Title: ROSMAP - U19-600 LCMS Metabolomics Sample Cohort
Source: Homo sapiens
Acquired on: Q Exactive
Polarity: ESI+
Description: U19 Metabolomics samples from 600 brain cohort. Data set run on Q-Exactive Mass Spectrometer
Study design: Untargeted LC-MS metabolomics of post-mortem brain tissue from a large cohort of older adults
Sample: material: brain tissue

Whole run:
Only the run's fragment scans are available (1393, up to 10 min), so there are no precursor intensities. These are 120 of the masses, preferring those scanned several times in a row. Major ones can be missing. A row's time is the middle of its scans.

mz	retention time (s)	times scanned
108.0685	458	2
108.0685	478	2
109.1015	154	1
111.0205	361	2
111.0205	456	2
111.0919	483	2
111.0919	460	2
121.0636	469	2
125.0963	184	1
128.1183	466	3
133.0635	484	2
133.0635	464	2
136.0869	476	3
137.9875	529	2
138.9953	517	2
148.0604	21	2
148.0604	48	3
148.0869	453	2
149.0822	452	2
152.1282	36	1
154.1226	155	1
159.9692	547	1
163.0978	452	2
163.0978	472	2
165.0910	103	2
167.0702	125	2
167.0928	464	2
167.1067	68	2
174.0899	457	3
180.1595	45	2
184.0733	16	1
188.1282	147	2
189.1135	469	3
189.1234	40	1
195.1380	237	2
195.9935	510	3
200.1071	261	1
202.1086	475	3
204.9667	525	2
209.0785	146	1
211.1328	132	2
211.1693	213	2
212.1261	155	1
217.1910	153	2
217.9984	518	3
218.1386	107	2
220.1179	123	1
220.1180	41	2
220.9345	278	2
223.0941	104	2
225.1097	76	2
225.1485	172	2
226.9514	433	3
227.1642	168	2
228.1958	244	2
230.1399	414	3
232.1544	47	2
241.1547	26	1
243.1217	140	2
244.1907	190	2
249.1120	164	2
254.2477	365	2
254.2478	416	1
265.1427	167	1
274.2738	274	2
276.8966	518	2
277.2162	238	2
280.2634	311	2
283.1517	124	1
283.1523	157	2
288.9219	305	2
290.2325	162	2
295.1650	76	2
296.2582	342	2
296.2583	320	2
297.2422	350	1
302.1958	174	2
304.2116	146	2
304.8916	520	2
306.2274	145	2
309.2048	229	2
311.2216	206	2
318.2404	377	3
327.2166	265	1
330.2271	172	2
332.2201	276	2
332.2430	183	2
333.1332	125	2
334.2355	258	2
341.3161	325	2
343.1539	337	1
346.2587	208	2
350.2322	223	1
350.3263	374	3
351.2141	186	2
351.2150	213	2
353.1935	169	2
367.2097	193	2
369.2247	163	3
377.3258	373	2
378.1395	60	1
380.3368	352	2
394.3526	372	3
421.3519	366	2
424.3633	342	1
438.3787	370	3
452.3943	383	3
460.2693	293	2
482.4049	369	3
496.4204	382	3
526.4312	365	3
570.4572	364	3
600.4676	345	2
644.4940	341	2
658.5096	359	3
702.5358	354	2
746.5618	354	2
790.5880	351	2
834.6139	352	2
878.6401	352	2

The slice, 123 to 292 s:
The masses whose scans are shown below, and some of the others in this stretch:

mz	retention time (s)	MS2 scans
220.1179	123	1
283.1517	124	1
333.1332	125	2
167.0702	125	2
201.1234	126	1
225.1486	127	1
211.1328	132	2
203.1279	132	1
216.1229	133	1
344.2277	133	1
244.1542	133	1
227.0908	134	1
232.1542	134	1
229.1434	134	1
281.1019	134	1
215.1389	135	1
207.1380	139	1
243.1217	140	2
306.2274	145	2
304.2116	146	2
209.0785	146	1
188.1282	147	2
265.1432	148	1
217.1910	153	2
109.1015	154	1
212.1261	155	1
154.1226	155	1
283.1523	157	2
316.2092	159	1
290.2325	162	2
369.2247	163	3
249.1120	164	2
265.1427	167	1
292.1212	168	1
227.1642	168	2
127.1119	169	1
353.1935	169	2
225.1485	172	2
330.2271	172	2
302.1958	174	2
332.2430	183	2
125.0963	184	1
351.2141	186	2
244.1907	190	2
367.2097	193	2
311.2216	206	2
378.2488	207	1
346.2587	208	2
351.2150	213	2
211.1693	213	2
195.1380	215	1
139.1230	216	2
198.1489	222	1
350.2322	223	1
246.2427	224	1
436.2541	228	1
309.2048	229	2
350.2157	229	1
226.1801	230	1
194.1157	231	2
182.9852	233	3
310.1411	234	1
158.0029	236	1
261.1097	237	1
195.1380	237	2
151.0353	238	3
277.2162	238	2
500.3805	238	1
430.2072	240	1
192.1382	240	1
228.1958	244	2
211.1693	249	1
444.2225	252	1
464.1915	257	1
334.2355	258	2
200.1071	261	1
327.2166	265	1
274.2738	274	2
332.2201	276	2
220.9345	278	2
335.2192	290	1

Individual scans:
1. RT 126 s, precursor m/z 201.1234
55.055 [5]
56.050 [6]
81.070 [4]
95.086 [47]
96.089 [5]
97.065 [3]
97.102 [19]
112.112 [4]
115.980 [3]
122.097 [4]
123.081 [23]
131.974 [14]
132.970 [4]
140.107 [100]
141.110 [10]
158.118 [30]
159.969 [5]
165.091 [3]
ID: Ion formula C9H17N2O3+; adduct and structure open. Estimated probability 1.00.
Annotated peaks:
  55.055 C4H7+
  56.050 C3H6N+
  81.070 C6H9+
  95.086 C7H11+
  97.102 C7H13+
  112.112 C7H14N+ (C2H3NO3 lost)
  122.097 C8H12N+ (CH5NO3 lost)
  123.081 C8H11O+ (CH6N2O2 lost)
  140.107 C8H14NO+ (CH3NO2 lost)
  158.118 C8H16NO2+ (HNCO lost)

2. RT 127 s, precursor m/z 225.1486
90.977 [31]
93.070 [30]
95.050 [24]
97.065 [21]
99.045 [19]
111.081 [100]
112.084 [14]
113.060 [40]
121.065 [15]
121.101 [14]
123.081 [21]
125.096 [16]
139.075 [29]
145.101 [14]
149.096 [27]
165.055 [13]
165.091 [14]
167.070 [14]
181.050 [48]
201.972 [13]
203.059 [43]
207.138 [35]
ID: Likely formula C13H20O3 ([M+H]+, ion C13H21O3+). Estimated probability 0.93.
Annotated peaks:
  93.070 C7H9+
  95.050 C6H7O+
  97.065 C6H9O+
  99.045 C5H7O2+
  111.081 C7H11O+
  113.060 C6H9O2+
  121.065 C8H9O+
  121.101 C9H13+
  123.081 C8H11O+
  125.096 C8H13O+
  139.075 C8H11O2+ (C5H10O lost)
  145.101 C11H13+
  149.096 C10H13O+ (C3H8O2 lost)
  165.091 C10H13O2+ (C3H8O lost)
  167.070 C9H11O3+ (C4H10 lost)
  207.138 C13H19O2+ (H2O lost)

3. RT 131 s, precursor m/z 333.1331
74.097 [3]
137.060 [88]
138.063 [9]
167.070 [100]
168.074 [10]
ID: Ion formula C18H21O6+; adduct and structure open. Estimated probability 1.00.
Annotated peaks:
  137.060 C8H9O2+
  167.070 C9H11O3+

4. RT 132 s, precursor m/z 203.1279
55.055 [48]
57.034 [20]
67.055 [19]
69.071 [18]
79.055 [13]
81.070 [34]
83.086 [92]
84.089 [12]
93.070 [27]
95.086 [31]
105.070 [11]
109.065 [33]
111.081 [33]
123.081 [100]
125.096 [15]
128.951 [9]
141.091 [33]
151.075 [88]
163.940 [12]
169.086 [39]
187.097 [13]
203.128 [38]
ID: Ion formula C10H19O4+; adduct and structure open. Estimated probability 0.98.
Annotated peaks:
  55.055 C4H7+
  57.034 C3H5O+
  67.055 C5H7+
  69.071 C5H9+
  79.055 C6H7+
  81.070 C6H9+
  83.086 C6H11+
  93.070 C7H9+
  95.086 C7H11+
  105.070 C8H9+
  109.065 C7H9O+
  111.081 C7H11O+ (C3H8O3 lost)
  123.081 C8H11O+
  125.096 C8H13O+ (C2H6O3 lost)
  141.091 C8H13O2+ (C2H6O2 lost)
  151.075 C9H11O2+
  169.086 C9H13O3+
  187.097 C9H15O4+ (CH4 lost)
  203.128 precursor

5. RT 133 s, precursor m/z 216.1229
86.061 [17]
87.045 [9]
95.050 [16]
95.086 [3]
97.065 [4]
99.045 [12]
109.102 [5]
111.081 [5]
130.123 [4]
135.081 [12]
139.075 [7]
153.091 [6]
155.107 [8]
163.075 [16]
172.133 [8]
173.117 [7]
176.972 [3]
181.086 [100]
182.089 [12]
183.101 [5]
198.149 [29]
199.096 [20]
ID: Ion formula C10H18NO4+; adduct and structure open. Estimated probability 1.00.
Annotated peaks:
  87.045 C4H7O2+
  95.050 C6H7O+
  97.065 C6H9O+
  99.045 C5H7O2+
  109.102 C8H13+
  111.081 C7H11O+
  135.081 C9H11O+
  139.075 C8H11O2+ (C2H7NO2 lost)
  153.091 C9H13O2+ (CH5NO2 lost)
  155.107 C9H15O2+ (CH3NO2 lost)
  163.075 C10H11O2+ (2 H2O + NH3 lost)
  172.133 C9H18NO2+ (CO2 lost)
  173.117 C9H17O3+ (HNCO lost)
  181.086 C10H13O3+ (H2O + NH3 lost)
  199.096 C10H15O4+ (NH3 lost)

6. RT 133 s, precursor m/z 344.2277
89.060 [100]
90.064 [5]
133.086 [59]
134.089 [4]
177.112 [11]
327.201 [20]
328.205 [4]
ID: Best structure, with high confidence: heptaethylene glycol, OCCOCCOCCOCCOCCOCCOCCO (C14H30O8, [M+NH4]+). Estimated probability 0.96. Class: Organooxygen compounds.
Annotated peaks:
  89.060 C4H9O2+
  133.086 C6H13O3+
  177.112 C8H17O4+
  327.201 C14H31O8+ (NH3 lost)
Possible structures for C14H30O8 [M+NH4]+ (probability):
  0.96 heptaethylene glycol, OCCOCCOCCOCCOCCOCCOCCO
  0.04 none of these

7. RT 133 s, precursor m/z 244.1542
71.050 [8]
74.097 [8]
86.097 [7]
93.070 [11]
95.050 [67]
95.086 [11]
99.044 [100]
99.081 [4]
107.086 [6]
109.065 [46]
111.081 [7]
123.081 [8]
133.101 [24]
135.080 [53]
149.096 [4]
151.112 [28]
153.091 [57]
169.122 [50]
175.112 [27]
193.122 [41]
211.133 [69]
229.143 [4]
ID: Ion formula C12H22NO4+; adduct and structure open. Estimated probability 0.99.
Annotated peaks:
  71.050 C4H7O+
  74.097 C4H12N+
  86.097 C5H12N+
  93.070 C7H9+
  95.050 C6H7O+
  95.086 C7H11+
  99.044 C5H7O2+
  99.081 C6H11O+
  107.086 C8H11+
  109.065 C7H9O+
  111.081 C7H11O+
  123.081 C8H11O+
  133.101 C10H13+
  135.080 C9H11O+
  149.096 C10H13O+
  151.112 C10H15O+ (C2H7NO3 lost)
  153.091 C9H13O2+ (C3H9NO2 lost)
  169.122 C10H17O2+ (C2H5NO2 lost)

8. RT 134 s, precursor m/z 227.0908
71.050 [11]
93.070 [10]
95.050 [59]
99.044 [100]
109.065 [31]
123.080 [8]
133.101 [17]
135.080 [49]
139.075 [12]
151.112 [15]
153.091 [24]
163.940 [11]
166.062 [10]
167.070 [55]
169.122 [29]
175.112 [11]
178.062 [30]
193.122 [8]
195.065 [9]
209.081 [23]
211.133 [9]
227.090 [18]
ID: Likely formula C11H14O5 ([M+H]+, ion C11H15O5+). Estimated probability 0.90.
Annotated peaks:
  71.050 C4H7O+
  93.070 C7H9+
  95.050 C6H7O+
  99.044 C5H7O2+
  109.065 C7H9O+
  123.080 C8H11O+
  135.080 C9H11O+ (C2H4O4 lost)
  139.075 C8H11O2+ (C3H4O3 lost)
  153.091 C9H13O2+ (C2H2O3 lost)
  166.062 C9H10O3+•
  167.070 C9H11O3+ (C2H4O2 lost)
  178.062 C10H10O3+•
  195.065 C10H11O4+ (CH4O lost)
  209.081 C11H13O4+ (H2O lost)
  227.090 precursor

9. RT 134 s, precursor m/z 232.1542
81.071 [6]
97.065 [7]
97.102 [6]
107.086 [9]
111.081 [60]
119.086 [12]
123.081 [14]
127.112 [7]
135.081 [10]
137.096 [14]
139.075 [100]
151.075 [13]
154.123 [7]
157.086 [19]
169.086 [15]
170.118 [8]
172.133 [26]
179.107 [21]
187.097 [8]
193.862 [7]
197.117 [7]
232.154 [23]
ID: Ion formula C11H22NO4+; adduct and structure open. Estimated probability 1.00.
Annotated peaks:
  81.071 C6H9+
  97.065 C6H9O+
  97.102 C7H13+
  107.086 C8H11+
  111.081 C7H11O+
  119.086 C9H11+
  123.081 C8H11O+
  127.112 C8H15O+
  135.081 C9H11O+
  137.096 C9H13O+
  139.075 C8H11O2+
  151.075 C9H11O2+
  154.123 C9H16NO+ (C2H6O3 lost)
  157.086 C8H13O3+ (C3H9NO lost)
  169.086 C9H13O3+
  170.118 C9H16NO2+ (C2H6O2 lost)
  172.133 C9H18NO2+ (C2H4O2 lost)
  179.107 C11H15O2+ (2 H2O + NH3 lost)
  187.097 C9H15O4+ (C2H7N lost)
  197.117 C11H17O3+ (H2O + NH3 lost)
  232.154 precursor

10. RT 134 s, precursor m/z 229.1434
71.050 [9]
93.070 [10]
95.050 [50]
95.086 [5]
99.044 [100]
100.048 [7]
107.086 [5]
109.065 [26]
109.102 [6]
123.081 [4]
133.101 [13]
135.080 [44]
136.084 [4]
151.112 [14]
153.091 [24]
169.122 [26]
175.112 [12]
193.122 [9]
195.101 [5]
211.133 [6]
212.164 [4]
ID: Likely formula C12H20O4 ([M+H]+, ion C12H21O4+). Estimated probability 0.95.
Annotated peaks:
  71.050 C4H7O+
  93.070 C7H9+
  95.050 C6H7O+
  95.086 C7H11+
  99.044 C5H7O2+
  107.086 C8H11+
  109.065 C7H9O+
  109.102 C8H13+
  133.101 C10H13+
  135.080 C9H11O+
  151.112 C10H15O+ (C2H6O3 lost)
  153.091 C9H13O2+ (C3H8O2 lost)
  169.122 C10H17O2+ (C2H4O2 lost)
  175.112 C12H15O+ (3 H2O lost)
  193.122 C12H17O2+ (2 H2O lost)
  195.101 C11H15O3+
  211.133 C12H19O3+ (H2O lost)

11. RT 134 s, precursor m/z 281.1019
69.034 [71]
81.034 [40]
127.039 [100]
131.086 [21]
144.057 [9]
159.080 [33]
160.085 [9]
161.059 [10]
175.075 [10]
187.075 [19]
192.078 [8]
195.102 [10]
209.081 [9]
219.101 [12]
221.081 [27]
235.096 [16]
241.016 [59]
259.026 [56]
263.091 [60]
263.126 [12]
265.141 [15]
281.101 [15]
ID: Ion formula C14H17O6+; adduct and structure open. Estimated probability 0.94.
Annotated peaks:
  69.034 C4H5O+
  81.034 C5H5O+
  127.039 C6H7O3+
  131.086 C10H11+
  159.080 C11H11O+
  161.059 C10H9O2+
  175.075 C11H11O2+
  187.075 C12H11O2+ (C2H6O4 lost)
  195.102 C11H15O3+ (C3H2O3 lost)
  209.081 C11H13O4+ (C3H4O2 lost)
  219.101 C13H15O3+ (CH2O3 lost)
  221.081 C12H13O4+ (C2H4O2 lost)
  235.096 C13H15O4+ (CH2O2 lost)
  263.091 C14H15O5+ (H2O lost)
  281.101 precursor

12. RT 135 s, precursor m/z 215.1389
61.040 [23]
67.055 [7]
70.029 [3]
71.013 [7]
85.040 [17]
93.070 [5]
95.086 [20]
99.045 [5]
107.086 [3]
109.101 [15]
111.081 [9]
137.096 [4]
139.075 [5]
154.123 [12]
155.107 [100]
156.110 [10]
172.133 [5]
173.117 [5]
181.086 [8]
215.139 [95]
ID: Likely formula C10H18N2O3 ([M+H]+, ion C10H19N2O3+). Estimated probability 0.91.
Annotated peaks:
  67.055 C5H7+
  71.013 C3H3O2+
  85.040 C3H5N2O+
  93.070 C7H9+
  95.086 C7H11+
  99.045 C5H7O2+
  109.101 C8H13+
  111.081 C7H11O+
  137.096 C9H13O+ (CH6N2O2 lost)
  139.075 C8H11O2+ (C2H8N2O lost)
  154.123 C9H16NO+ (CH3NO2 lost)
  155.107 C9H15O2+ (CH4N2O lost)
  172.133 C9H18NO2+ (HNCO lost)
  173.117 C9H17O3+ (CH2N2 lost)
  215.139 precursor

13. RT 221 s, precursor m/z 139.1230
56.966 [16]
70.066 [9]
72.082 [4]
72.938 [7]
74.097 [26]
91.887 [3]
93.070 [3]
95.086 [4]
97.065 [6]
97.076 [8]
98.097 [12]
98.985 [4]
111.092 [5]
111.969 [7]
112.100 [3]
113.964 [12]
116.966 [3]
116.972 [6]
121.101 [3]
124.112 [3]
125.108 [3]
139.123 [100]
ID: Ion formula C8H15N2+; adduct and structure open. This scan alone may not settle the call. Estimated probability 0.97.
Annotated peaks:
  70.066 C4H8N+ (C4H7N lost)
  72.082 C4H10N+ (C4H5N lost)
  74.097 C4H12N+ (C4H3N lost)
  93.070 C7H9+ (CH6N2 lost)
  95.086 C7H11+ (CH4N2 lost)
  97.076 C5H9N2+ (C3H6 lost)
  98.097 C6H12N+ (C2H3N lost)
  111.092 C6H11N2+ (C2H4 lost)
  125.108 C7H13N2+ (CH2 lost)
  139.123 precursor

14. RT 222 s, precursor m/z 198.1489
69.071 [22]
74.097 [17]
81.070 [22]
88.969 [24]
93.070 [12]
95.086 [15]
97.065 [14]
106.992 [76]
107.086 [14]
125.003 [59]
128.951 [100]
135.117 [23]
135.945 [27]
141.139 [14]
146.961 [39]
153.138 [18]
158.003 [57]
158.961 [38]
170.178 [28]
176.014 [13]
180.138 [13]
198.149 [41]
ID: Ion formula C11H20NO2+; adduct and structure open. This scan alone may not settle the call. Some main peaks are unassigned, so the spectrum may be mixed.

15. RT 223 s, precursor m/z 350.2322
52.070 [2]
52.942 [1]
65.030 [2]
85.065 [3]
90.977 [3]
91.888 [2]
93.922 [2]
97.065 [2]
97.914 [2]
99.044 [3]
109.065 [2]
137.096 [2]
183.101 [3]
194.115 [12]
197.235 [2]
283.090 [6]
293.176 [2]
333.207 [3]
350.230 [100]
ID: Neutral losses: NH3 to 333.207. Small ions: 109.065 C7H9O+, 99.044 C5H7O2+, 97.065 C6H9O+, 85.065 C5H9O+.

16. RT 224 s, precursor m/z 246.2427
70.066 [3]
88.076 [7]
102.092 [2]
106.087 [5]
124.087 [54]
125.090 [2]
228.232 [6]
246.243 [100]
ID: Ion formula C14H32NO2+; adduct and structure open.

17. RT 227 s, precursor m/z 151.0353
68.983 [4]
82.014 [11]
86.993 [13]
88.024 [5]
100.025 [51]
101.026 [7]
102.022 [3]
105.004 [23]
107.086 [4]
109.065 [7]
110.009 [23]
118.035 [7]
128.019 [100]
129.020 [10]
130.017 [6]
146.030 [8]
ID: Probably not a sample metabolite as such: magnesium adduct ion, MgC5H7N2O2+. Estimated probability 0.79.

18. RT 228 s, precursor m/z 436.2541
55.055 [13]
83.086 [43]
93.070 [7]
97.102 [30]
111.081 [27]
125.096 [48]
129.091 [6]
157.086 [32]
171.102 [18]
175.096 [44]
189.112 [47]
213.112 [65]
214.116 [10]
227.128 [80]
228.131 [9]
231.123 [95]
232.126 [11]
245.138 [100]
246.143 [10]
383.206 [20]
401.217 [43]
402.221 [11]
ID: Ion formula probably C20H38NO9+.
Annotated peaks:
  55.055 C4H7+
  83.086 C6H11+
  93.070 C7H9+
  97.102 C7H13+
  111.081 C7H11O+
  125.096 C8H13O+
  129.091 C7H13O2+
  157.086 C8H13O3+
  171.102 C9H15O3+
  175.096 C8H15O4+
  189.112 C9H17O4+
  213.112 C11H17O4+
  227.128 C12H19O4+
  231.123 C11H19O5+
  245.138 C12H21O5+
  383.206 C20H31O7+ (2 H2O + NH3 lost)
  401.217 C20H33O8+ (H2O + NH3 lost)

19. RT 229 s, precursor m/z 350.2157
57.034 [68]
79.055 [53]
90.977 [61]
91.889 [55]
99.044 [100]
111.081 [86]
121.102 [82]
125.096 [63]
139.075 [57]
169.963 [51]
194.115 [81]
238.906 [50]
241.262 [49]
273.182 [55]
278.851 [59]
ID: Ion formula probably C20H32NO2S+. This scan alone may not settle the call. Estimated probability 0.77.
Annotated peaks:
  57.034 C3H5O+
  79.055 C6H7+
  99.044 C5H7O2+
  111.081 C7H11O+
  121.102 C9H13+
  125.096 C8H13O+
  139.075 C8H11O2+

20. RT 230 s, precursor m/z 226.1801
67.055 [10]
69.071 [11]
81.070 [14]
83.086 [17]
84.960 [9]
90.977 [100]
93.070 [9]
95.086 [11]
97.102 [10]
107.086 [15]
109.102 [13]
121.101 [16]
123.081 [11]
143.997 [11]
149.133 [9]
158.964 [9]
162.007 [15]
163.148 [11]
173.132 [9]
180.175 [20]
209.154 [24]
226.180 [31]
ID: Ion formula probably C13H24NO2+. Estimated probability 0.88.
Annotated peaks:
  67.055 C5H7+
  69.071 C5H9+
  81.070 C6H9+
  83.086 C6H11+
  93.070 C7H9+
  95.086 C7H11+
  97.102 C7H13+
  107.086 C8H11+
  109.102 C8H13+
  121.101 C9H13+
  123.081 C8H11O+
  149.133 C11H17+ (C2H7NO2 lost)
  163.148 C12H19+ (CH5NO2 lost)
  173.132 C13H17+ (2 H2O + NH3 lost)
  180.175 C12H22N+ (CH2O2 lost)
  209.154 C13H21O2+ (NH3 lost)
  226.180 precursor

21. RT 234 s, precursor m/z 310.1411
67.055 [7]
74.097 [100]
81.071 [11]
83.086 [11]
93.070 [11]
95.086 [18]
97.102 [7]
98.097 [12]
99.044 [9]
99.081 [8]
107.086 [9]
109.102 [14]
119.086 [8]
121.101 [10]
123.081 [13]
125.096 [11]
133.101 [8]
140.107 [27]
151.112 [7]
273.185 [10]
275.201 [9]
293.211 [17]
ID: Ion formula probably C14H25KNO4+. Another ion of the same compound would help confirm this. Estimated probability 0.58.
Annotated peaks:
  67.055 C5H7+
  74.097 C4H12N+
  81.071 C6H9+
  83.086 C6H11+
  93.070 C7H9+
  95.086 C7H11+
  97.102 C7H13+
  98.097 C6H12N+
  99.044 C5H7O2+
  99.081 C6H11O+
  107.086 C8H11+
  109.102 C8H13+
  119.086 C9H11+
  121.101 C9H13+
  123.081 C8H11O+
  125.096 C8H13O+
  133.101 C10H13+
  140.107 C8H14NO+
  151.112 C10H15O+

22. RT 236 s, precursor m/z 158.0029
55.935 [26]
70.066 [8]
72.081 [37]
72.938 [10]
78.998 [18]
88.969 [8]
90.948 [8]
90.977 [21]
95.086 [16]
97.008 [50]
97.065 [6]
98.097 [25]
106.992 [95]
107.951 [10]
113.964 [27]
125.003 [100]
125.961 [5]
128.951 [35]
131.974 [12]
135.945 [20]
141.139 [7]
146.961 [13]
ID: Unassigned.

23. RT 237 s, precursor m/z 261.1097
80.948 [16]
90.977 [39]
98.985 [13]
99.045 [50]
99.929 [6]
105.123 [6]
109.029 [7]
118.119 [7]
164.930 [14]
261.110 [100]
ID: Likely inorganic or metal-containing ion. Estimated probability 0.80.

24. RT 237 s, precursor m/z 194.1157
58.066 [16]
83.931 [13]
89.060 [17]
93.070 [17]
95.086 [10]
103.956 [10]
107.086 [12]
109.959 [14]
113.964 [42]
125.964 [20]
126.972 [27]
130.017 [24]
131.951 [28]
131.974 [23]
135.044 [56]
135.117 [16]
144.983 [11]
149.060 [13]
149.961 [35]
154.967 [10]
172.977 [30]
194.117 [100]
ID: Likely inorganic or metal-containing ion. This scan alone may not settle the call. Estimated probability 0.78.

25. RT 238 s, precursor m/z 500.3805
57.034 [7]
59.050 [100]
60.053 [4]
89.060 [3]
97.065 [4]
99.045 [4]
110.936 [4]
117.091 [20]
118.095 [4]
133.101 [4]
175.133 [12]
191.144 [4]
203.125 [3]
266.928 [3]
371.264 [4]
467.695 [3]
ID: Tentatively PPG (8), CC(O)COC(C)COC(C)COC(C)COC(C)COC(C)COC(C)COC(C)CO (C24H50O9, [M+NH4]+). Estimated probability 0.69. Class: Organooxygen compounds.
Annotated peaks:
  57.034 C3H5O+
  59.050 C3H7O+
  117.091 C6H13O2+
  175.133 C9H19O3+
  191.144 C13H19O+
Possible structures for C24H50O9 [M+NH4]+ (probability):
  0.69 PPG (8), CC(O)COC(C)COC(C)COC(C)COC(C)COC(C)COC(C)COC(C)CO
  0.06 CC(O)COC(C)COC(C)COC(C)COCC(C)OCC(C)OCC(C)OCC(C)O
  0.25 none of these

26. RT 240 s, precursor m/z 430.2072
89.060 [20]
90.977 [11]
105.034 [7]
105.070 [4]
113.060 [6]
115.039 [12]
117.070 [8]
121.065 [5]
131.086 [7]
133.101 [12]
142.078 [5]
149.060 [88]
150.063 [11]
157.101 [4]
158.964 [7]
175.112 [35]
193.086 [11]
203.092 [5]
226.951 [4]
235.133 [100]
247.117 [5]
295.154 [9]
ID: Likely formula C20H28O9 ([M+NH4]+, ion C20H32NO9+). Estimated probability 0.92. Class: Benzene and substituted derivatives. This scan alone may not settle the call.
Annotated peaks:
  89.060 C4H9O2+
  105.034 C7H5O+
  105.070 C8H9+
  113.060 C6H9O2+
  115.039 C5H7O3+
  117.070 C9H9+
  121.065 C8H9O+
  131.086 C10H11+
  133.101 C10H13+
  149.060 C9H9O2+
  175.112 C12H15O+
  193.086 C11H13O3+
  203.092 C9H15O5+
  235.133 C14H19O3+
  247.117 C11H19O6+
  295.154 C16H23O5+
Possible structures for C20H28O9 [M+NH4]+ (probability):
  0.11 O=C(CCCC(=O)OCCOCCOC(=O)c1ccccc1)OCCOCCO (in silico)
  0.89 none of these

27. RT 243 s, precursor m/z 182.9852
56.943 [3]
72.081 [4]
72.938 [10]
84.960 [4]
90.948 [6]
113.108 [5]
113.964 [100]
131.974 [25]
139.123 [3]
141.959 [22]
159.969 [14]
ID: Likely inorganic or metal-containing ion. Estimated probability 0.80.

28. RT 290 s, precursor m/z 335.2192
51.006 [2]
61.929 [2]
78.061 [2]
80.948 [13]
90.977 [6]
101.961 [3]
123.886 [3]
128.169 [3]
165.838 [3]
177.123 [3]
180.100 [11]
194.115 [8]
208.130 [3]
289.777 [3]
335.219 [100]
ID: Ion formula C18H32NaO4+; adduct and structure open. Another ion of the same compound would help confirm this.

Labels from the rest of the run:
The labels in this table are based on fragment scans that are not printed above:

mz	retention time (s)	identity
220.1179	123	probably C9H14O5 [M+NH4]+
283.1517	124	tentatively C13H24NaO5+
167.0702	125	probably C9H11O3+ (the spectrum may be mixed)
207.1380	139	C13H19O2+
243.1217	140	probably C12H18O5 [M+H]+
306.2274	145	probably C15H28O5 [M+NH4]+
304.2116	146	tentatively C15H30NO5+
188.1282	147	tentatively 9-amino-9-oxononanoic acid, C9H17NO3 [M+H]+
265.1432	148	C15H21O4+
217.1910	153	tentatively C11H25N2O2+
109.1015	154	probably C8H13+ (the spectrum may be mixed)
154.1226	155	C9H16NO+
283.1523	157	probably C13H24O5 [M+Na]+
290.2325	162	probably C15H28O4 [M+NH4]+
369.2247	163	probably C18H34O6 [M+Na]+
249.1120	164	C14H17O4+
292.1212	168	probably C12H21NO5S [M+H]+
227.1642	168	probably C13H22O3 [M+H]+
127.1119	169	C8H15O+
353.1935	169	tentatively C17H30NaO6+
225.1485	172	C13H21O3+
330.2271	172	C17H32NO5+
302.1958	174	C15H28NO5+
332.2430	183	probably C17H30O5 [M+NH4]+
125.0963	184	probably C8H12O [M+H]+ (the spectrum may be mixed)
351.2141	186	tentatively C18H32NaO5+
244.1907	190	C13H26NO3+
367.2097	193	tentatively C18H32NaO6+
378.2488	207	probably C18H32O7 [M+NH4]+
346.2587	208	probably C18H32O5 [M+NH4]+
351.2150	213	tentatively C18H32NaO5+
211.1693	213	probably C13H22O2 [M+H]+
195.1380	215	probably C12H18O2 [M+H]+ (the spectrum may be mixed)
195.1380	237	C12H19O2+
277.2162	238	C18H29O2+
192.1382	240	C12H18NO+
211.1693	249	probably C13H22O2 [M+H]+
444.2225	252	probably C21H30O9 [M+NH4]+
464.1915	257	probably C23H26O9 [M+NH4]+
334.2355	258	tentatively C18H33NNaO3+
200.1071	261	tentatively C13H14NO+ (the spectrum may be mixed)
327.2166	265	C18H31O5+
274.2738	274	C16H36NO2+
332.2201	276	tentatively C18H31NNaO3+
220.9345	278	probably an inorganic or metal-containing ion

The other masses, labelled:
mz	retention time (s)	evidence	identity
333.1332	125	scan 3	C18H21O6+
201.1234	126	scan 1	C9H17N2O3+
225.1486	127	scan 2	probably C13H20O3 [M+H]+
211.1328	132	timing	probably [M+H-H2O]+ of the molecule that gives 229.1434 (C12H20O4)
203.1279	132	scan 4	C10H19O4+
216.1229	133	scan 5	C10H18NO4+
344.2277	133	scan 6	heptaethylene glycol, C14H30O8 [M+NH4]+, usually a lab contaminant
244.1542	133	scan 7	C12H22NO4+
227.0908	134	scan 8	probably C11H14O5 [M+H]+
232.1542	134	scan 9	C11H22NO4+
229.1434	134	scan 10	probably C12H20O4 [M+H]+
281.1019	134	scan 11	C14H17O6+
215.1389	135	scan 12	probably C10H18N2O3 [M+H]+
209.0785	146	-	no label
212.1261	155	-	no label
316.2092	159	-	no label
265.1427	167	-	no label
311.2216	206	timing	probably [M+H-H2O]+ of the molecule that gives 346.2587 (C18H32O5)
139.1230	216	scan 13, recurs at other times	probably C8H15N2+ (perhaps background, or a peak's tail)
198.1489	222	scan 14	probably C11H20NO2+ (the spectrum may be mixed)
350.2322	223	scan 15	no label
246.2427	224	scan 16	probably C14H32NO2+
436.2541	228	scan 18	tentatively C20H38NO9+
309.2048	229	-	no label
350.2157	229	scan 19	tentatively C20H32NO2S+
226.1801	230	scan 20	tentatively C13H24NO2+
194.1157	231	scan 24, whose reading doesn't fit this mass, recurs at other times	no label (perhaps background, or a peak's tail)
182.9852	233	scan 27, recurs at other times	probably an inorganic or metal-containing ion (perhaps background, or a peak's tail)
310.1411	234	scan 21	tentatively C14H25KNO4+
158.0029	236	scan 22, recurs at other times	no label (perhaps background, or a peak's tail)
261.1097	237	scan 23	probably an inorganic or metal-containing ion
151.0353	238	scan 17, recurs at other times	probably a magnesium adduct ion (perhaps background, or a peak's tail)
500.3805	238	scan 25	tentatively PPG (8), C24H50O9 [M+NH4]+, usually a lab contaminant
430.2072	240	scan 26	probably C20H28O9 [M+NH4]+
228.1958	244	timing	probably [M+NH4]+ of the molecule that gives 211.1693 (C13H22O2)
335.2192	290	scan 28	probably C18H32NaO4+

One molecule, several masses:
- At 134 s, 2 masses probably come from one molecule, C12H20O4: 229.1434 [M+H]+ and 211.1328 [M+H-H2O]+.
- At 208 s, 2 masses probably come from one molecule, C18H32O5: 346.2587 [M+NH4]+ and 311.2216 [M+H-H2O]+.
- At 249 s, 2 masses probably come from one molecule, C13H22O2: 211.1693 [M+H]+ and 228.1958 [M+NH4]+.